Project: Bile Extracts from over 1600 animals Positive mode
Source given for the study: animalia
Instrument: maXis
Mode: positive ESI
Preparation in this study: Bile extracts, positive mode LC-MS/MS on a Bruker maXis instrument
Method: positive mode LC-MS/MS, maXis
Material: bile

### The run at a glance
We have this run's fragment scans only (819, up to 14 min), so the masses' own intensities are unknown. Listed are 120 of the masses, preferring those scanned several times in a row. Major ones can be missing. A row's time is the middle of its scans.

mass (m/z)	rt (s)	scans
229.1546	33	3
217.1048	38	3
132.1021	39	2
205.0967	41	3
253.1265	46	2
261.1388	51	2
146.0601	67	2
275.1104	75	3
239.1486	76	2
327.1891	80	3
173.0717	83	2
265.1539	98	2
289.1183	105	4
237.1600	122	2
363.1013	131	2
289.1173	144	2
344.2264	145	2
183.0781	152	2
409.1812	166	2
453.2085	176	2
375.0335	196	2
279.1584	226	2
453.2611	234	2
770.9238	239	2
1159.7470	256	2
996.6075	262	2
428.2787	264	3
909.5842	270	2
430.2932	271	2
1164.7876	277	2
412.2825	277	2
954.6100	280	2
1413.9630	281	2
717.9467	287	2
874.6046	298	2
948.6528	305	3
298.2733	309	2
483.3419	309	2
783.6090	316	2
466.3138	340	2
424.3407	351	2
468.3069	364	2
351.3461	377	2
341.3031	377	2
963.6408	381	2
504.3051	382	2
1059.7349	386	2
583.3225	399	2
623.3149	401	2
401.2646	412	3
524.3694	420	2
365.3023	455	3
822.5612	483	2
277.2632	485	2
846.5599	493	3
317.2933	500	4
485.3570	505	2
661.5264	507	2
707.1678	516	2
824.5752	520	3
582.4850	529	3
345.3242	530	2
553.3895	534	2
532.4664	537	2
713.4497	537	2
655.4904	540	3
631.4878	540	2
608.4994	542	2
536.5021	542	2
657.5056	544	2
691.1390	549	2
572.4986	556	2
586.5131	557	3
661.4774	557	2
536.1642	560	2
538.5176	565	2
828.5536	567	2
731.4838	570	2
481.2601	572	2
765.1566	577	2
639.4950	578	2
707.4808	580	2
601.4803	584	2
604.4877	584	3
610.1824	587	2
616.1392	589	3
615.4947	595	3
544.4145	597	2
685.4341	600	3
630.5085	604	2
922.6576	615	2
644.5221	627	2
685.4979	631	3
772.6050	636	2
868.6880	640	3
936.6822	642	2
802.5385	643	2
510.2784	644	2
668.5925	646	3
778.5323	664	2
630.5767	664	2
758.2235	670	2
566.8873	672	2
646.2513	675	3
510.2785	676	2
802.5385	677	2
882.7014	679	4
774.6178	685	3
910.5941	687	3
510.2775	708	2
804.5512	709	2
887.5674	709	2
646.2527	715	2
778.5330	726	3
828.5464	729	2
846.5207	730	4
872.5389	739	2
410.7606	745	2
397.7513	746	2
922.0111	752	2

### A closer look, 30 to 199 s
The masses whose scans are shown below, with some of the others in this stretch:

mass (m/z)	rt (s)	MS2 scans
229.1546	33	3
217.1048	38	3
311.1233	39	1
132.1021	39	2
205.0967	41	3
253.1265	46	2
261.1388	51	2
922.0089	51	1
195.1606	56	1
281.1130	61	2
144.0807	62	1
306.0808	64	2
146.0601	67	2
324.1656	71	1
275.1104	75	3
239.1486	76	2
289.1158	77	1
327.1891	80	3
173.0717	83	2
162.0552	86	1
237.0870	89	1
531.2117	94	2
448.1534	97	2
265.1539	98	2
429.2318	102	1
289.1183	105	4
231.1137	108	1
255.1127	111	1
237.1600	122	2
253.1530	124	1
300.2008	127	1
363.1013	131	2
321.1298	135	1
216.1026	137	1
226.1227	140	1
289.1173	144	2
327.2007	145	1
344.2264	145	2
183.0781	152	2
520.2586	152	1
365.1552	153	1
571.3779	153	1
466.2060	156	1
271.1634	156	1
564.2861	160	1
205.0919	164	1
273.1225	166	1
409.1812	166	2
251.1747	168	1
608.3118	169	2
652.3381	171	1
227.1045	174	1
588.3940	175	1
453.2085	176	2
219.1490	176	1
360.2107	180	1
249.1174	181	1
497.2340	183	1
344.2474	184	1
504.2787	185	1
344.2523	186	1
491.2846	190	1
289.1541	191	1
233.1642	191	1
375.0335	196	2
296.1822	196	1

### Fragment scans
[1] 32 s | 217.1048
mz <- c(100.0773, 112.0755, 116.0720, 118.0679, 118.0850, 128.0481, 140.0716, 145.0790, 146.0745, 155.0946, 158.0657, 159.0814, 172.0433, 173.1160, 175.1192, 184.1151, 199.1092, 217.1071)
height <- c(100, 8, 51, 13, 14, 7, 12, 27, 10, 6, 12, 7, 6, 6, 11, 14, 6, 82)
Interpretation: Low-mass fragments fit 140.0716 C7H10NO2+. No formula scored well. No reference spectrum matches.

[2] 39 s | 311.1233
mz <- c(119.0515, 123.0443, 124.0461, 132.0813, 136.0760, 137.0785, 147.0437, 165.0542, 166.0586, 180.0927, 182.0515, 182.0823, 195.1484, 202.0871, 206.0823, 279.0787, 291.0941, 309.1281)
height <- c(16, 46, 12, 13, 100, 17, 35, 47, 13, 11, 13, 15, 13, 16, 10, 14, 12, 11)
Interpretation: Neutral losses: C5H7NO3 to 182.0823. [M+H]+ of C14H18N2O6, probably Glutamyltyrosine, NC(CCC(=O)NC(Cc1ccc(O)cc1)C(=O)O)C(=O)O. Estimated probability 0.79. Likely class: Carboxylic acids and derivatives.
Possible structures for C14H18N2O6 [M+H]+ (probability): Glutamyltyrosine, NC(CCC(=O)NC(Cc1ccc(O)cc1)C(=O)O)C(=O)O: 0.79; none of these: 0.21

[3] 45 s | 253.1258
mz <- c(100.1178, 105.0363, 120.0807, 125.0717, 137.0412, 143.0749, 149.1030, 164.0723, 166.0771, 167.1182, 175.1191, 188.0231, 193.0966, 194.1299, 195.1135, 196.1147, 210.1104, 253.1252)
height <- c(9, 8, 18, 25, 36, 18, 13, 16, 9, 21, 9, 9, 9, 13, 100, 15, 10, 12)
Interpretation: No formula scored well. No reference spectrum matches.

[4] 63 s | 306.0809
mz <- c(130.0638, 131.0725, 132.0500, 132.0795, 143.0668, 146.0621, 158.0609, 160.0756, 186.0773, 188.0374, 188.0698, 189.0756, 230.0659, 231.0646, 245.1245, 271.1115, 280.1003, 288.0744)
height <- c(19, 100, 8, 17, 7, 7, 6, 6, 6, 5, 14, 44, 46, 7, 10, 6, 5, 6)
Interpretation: Ion formula probably C12H17FNO5S+. Estimated probability 0.56.
Possible structures for C12H16FNO5S [M+H]+ (probability): CS(=O)(=O)c1ccc(C(O)C(CF)NC(=O)CO)cc1: 0.22; none of these: 0.78

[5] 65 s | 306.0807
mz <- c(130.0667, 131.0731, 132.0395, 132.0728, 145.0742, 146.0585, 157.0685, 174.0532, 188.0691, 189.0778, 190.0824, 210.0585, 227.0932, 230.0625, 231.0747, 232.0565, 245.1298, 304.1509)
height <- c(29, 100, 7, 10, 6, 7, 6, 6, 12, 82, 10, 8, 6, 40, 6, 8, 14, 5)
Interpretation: Ion formula probably C12H17FNO5S+. Estimated probability 0.56.
Possible structures for C12H16FNO5S [M+H]+ (probability): CS(=O)(=O)c1ccc(C(O)C(CF)NC(=O)CO)cc1: 0.32; none of these: 0.68

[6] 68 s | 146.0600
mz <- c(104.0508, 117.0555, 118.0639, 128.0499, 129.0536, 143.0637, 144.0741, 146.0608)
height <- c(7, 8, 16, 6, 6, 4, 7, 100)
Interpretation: Neutral losses: H2O to 128.0499, C2H2O to 104.0508. Ion formula probably C9H8NO+. This scan alone may not settle the call. Estimated probability 0.84.

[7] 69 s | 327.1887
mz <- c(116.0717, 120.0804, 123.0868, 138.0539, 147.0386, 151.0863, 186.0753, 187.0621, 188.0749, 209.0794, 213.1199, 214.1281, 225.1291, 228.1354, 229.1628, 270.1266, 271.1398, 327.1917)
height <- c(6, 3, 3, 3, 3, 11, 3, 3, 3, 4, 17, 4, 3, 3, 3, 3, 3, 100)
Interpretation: Low-mass fragments fit 116.0717 C5H10NO2+. No formula scored well. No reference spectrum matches.

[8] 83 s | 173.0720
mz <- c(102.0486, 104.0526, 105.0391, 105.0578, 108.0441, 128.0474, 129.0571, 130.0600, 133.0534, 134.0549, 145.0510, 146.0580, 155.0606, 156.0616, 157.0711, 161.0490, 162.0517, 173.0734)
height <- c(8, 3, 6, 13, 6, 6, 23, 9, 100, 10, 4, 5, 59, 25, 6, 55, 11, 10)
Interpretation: Probably not a sample metabolite as such: calcium adduct ion, CaC6H15NO2+. Estimated probability 0.64.

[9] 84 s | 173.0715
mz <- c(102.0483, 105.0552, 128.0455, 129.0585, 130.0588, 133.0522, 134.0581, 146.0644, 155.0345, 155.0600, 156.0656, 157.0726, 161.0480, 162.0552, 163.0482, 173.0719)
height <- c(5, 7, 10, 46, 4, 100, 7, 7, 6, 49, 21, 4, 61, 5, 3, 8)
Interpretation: Probably not a sample metabolite as such: calcium adduct ion, CaC6H15NO2+. Estimated probability 0.64.

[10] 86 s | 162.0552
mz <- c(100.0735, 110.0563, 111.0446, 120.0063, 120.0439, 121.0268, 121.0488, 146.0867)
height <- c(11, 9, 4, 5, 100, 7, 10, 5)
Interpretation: Ion formula C9H8NO2+; adduct and structure open. Possibly formed in the source. Estimated probability 1.00.

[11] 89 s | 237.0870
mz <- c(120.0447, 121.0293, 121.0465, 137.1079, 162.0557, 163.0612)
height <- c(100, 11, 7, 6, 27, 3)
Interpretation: Neutral losses: C2H5NO2 to 162.0557. [M+H]+ of C11H12N2O4, probably 2-[(4-acetamidobenzoyl)amino]acetic acid, CC(=O)Nc1ccc(C(=O)NCC(=O)O)cc1. Estimated probability 0.75. Likely class: Benzene and substituted derivatives.
Possible structures for C11H12N2O4 [M+H]+ (probability): 2-[(4-acetamidobenzoyl)amino]acetic acid, CC(=O)Nc1ccc(C(=O)NCC(=O)O)cc1: 0.75; none of these: 0.25

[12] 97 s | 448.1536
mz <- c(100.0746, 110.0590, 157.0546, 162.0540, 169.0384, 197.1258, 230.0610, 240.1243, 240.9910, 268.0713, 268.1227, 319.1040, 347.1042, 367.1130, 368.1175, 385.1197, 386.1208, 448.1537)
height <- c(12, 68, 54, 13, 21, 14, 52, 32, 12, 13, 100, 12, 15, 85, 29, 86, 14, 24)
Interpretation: Formula candidates: C21H26N3O6S+ 0.17. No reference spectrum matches.

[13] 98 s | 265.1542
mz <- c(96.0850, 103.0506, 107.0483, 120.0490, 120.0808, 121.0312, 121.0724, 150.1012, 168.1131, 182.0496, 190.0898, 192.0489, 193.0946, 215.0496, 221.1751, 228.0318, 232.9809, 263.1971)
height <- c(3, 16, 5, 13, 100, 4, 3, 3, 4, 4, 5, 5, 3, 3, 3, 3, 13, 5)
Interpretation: Ion formula probably C14H21N2O3+. Estimated probability 0.66.

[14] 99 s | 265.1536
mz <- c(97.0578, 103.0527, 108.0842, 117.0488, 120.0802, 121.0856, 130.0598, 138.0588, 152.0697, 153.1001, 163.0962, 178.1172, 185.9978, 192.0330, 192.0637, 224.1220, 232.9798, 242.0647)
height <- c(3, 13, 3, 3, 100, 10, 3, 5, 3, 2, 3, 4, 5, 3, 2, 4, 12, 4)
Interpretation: Likely formula C14H20N2O3 ([M+H]+, ion C14H21N2O3+). Estimated probability 0.98. Likely class: Carboxylic acids and derivatives.

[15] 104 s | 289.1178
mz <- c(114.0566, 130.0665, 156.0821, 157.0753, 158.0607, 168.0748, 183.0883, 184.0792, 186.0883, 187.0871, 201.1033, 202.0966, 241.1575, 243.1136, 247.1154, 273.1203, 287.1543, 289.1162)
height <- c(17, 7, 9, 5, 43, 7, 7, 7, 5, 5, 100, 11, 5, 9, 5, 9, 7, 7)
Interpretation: Likely formula C15H16N2O4 ([M+H]+, ion C15H17N2O4+). Estimated probability 0.78.

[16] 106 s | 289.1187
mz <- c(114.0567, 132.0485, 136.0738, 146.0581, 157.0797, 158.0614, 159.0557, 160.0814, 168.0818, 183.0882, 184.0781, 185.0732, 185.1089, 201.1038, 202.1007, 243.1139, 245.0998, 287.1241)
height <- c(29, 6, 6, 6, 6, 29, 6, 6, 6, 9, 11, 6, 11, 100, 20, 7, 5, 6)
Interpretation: Ion formula probably C15H17N2O4+. This scan alone may not settle the call.

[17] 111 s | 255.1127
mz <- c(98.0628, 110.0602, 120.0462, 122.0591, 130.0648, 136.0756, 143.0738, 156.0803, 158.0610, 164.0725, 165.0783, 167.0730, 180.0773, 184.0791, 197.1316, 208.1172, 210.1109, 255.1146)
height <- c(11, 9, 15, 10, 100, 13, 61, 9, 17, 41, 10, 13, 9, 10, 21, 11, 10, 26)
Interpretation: Ion formula probably C15H15N2O2+. Estimated probability 0.53.

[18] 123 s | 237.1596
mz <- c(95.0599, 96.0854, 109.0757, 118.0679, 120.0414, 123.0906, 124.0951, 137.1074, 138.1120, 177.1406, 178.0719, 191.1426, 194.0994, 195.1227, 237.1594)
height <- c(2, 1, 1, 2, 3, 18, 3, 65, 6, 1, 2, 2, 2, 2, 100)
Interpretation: Low-mass fragments fit 137.1074 C8H13N2+. Formula candidates: C13H21N2O2+ 0.42. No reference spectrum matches.

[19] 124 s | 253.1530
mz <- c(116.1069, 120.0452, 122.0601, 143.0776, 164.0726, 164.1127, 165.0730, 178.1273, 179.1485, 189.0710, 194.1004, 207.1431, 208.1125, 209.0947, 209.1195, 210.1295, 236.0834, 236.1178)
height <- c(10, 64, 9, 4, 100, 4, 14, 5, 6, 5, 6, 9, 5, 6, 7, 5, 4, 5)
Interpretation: Likely formula C13H20N2O3 ([M+H]+, ion C13H21N2O3+). Much of the strong signal is not assigned to this ion.

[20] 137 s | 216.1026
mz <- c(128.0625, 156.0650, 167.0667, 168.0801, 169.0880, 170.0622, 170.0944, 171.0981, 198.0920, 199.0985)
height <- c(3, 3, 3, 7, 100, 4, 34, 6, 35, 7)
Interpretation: Ion formula C13H14NO2+; adduct and structure open. Estimated probability 0.96.

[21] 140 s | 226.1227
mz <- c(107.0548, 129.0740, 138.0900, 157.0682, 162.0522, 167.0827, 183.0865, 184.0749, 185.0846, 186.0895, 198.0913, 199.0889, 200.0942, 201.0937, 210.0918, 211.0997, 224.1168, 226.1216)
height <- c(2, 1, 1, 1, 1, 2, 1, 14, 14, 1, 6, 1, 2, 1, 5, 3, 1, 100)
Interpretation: Neutral losses: C2H4 to 198.0913, C3H6 to 184.0749. Formula candidates: C15H16NO+ 0.96. The first would be C15H15NO as [M+H]+. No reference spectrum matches.

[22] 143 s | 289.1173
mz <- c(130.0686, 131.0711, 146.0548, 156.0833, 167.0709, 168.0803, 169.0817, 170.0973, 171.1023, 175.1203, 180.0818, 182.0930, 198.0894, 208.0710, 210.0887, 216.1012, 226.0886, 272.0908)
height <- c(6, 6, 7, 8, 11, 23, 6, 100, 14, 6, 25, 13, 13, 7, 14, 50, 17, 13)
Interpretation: Likely formula C15H16N2O4 ([M+H]+, ion C15H17N2O4+). Estimated probability 0.96.
Possible structures for C15H16N2O4 [M+H]+ (probability): O=C(O)CCC1NC(C(=O)O)Cc2c1[nH]c1ccccc21: 0.49; O=C(O)CCC1(C(=O)O)NCCc2c1[nH]c1ccccc21: 0.09; none of these: 0.42

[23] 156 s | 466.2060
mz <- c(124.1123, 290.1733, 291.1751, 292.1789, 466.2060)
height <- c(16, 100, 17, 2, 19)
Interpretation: Likely formula C23H31NO9 ([M+H]+, ion C23H32NO9+). Estimated probability 0.92. Likely class: Organooxygen compounds.
Possible structures for C23H31NO9 [M+H]+ (probability): COc1cc(CCC=CC(=O)N2CCCCC2)ccc1OC1OC(C(=O)O)C(O)C(O)C1O (in silico): 0.19; none of these: 0.81

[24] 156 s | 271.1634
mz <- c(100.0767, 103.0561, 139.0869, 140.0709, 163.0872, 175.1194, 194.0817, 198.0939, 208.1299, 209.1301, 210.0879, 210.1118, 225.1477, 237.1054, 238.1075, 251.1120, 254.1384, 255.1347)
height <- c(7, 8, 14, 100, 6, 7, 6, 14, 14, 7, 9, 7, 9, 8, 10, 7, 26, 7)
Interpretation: Neutral losses: NH3 to 254.1384. Low-mass fragments fit 100.0767 C5H10NO+. Formula candidates: C13H23N2O4+ 0.81. The first would be C13H22N2O4 as [M+H]+. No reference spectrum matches.

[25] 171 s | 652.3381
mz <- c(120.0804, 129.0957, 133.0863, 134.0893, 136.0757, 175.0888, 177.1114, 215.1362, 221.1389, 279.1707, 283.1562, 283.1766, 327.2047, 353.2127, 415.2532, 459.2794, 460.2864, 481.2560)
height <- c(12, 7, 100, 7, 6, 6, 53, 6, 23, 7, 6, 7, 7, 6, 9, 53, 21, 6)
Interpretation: Formula only (level 4): C37H42FN7O3, [M+H]+.

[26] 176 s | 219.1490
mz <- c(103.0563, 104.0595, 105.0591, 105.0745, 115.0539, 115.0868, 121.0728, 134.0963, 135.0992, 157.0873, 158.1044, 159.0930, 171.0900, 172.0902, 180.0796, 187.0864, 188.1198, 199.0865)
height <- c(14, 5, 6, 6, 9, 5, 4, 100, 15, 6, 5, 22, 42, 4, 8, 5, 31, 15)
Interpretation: Ion formula probably C13H19N2O+. Estimated probability 0.53.

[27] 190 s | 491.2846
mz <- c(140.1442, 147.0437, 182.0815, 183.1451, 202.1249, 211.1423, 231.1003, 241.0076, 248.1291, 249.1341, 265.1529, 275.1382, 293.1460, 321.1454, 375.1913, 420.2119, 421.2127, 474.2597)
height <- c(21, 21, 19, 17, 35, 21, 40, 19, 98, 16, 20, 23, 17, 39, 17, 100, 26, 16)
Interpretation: Neutral losses: NH3 to 474.2597. Likely formula C25H38N4O6 ([M+H]+, ion C25H39N4O6+). This scan alone may not settle the call. Estimated probability 0.90.

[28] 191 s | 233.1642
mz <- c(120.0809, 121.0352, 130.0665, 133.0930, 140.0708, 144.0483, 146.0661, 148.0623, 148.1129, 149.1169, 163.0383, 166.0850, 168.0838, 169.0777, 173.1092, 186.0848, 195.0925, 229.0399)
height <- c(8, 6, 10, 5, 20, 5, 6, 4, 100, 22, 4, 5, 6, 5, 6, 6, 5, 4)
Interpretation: Ion formula probably C14H21N2O+. Estimated probability 0.53.

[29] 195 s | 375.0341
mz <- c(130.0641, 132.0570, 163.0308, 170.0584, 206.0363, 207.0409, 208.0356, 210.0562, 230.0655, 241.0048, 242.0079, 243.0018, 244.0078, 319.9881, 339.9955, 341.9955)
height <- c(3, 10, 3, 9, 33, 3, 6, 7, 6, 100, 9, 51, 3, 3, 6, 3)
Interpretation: C12H14Cl2FNO4S, [M+NH4]+: Florfenicol or an isomer (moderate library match). O=C(NC(CF)C(O)c1ccc(S(C)(=O)=O)cc1)C(Cl)Cl. Compound class: Benzenoids / Benzene and substituted derivatives.

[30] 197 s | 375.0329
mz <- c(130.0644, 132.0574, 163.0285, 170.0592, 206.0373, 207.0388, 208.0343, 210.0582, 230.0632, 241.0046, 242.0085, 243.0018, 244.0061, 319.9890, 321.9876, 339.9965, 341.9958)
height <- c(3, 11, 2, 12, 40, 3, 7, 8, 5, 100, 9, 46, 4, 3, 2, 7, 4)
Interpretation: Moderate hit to Florfenicol, CS(=O)(=O)c1ccc(C(O)C(CF)NC(=O)C(Cl)Cl)cc1; C12H14Cl2FNO4S as [M+NH4]+. The formula is firmer than the structure. (Benzenoids > Benzene and substituted derivatives)

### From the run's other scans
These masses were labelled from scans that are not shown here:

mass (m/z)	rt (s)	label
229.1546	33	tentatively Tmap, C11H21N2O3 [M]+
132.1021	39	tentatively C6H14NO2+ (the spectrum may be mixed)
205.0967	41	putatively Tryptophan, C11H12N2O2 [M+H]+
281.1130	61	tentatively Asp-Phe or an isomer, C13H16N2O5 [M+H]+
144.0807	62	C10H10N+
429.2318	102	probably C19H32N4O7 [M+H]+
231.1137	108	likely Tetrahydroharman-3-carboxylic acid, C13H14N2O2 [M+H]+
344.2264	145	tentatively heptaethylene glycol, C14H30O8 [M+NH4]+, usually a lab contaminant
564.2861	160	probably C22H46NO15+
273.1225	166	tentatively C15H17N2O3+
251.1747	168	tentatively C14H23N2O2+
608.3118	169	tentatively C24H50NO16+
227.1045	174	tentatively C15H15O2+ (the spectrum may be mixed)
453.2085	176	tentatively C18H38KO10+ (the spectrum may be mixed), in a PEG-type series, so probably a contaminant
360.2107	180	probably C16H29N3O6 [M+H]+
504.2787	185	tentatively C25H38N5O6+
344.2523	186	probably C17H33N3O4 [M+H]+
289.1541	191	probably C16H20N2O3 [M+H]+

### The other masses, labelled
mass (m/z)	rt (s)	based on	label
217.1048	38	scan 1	no label
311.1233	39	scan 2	likely Glutamyltyrosine, C14H18N2O6 [M+H]+
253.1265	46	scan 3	no label
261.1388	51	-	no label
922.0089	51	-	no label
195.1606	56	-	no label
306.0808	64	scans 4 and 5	tentatively C12H17FNO5S+
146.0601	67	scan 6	tentatively C9H8NO+
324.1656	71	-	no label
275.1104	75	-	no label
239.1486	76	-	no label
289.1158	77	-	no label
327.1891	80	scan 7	no label
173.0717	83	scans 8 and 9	probably a calcium adduct ion
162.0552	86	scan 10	C9H8NO2+
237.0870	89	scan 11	likely 2-[(4-acetamidobenzoyl)amino]acetic acid, C11H12N2O4 [M+H]+
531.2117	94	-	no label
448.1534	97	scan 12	no label
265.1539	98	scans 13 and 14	probably C14H20N2O3 [M+H]+
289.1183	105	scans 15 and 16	probably C15H16N2O4 [M+H]+
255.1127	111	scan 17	tentatively C15H15N2O2+
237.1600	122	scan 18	no label
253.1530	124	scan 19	probably C13H20N2O3 [M+H]+ (the spectrum may be mixed)
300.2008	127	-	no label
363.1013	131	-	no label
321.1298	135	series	likely a PEG-type polymer or detergent, in a series with steps of C2H4O
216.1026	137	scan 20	C13H14NO2+
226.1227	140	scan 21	no label
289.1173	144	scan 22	probably C15H16N2O4 [M+H]+
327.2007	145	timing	probably [M+H]+ of the molecule that gives 344.2264 (tentatively heptaethylene glycol), usually a lab contaminant
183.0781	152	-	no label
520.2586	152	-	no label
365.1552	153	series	likely a PEG-type polymer or detergent, in a series with steps of C2H4O
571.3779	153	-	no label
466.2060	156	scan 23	probably C23H31NO9 [M+H]+
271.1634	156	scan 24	no label
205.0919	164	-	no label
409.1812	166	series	likely a PEG-type polymer or detergent, in a series with steps of C2H4O
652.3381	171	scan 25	probably C37H42FN7O3 [M+H]+
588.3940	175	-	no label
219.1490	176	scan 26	tentatively C13H19N2O+
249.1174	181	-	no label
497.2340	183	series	likely a PEG-type polymer or detergent, in a series with steps of C2H4O
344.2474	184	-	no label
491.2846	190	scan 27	probably C25H38N4O6 [M+H]+
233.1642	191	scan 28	tentatively C14H21N2O+
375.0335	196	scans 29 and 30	tentatively Florfenicol or an isomer, C12H14Cl2FNO4S [M+NH4]+
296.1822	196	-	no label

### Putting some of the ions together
- At 145 s, 2 masses probably come from one molecule, tentatively heptaethylene glycol (C14H30O8), usually a lab contaminant: 344.2264 [M+NH4]+ and 327.2007 [M+H]+.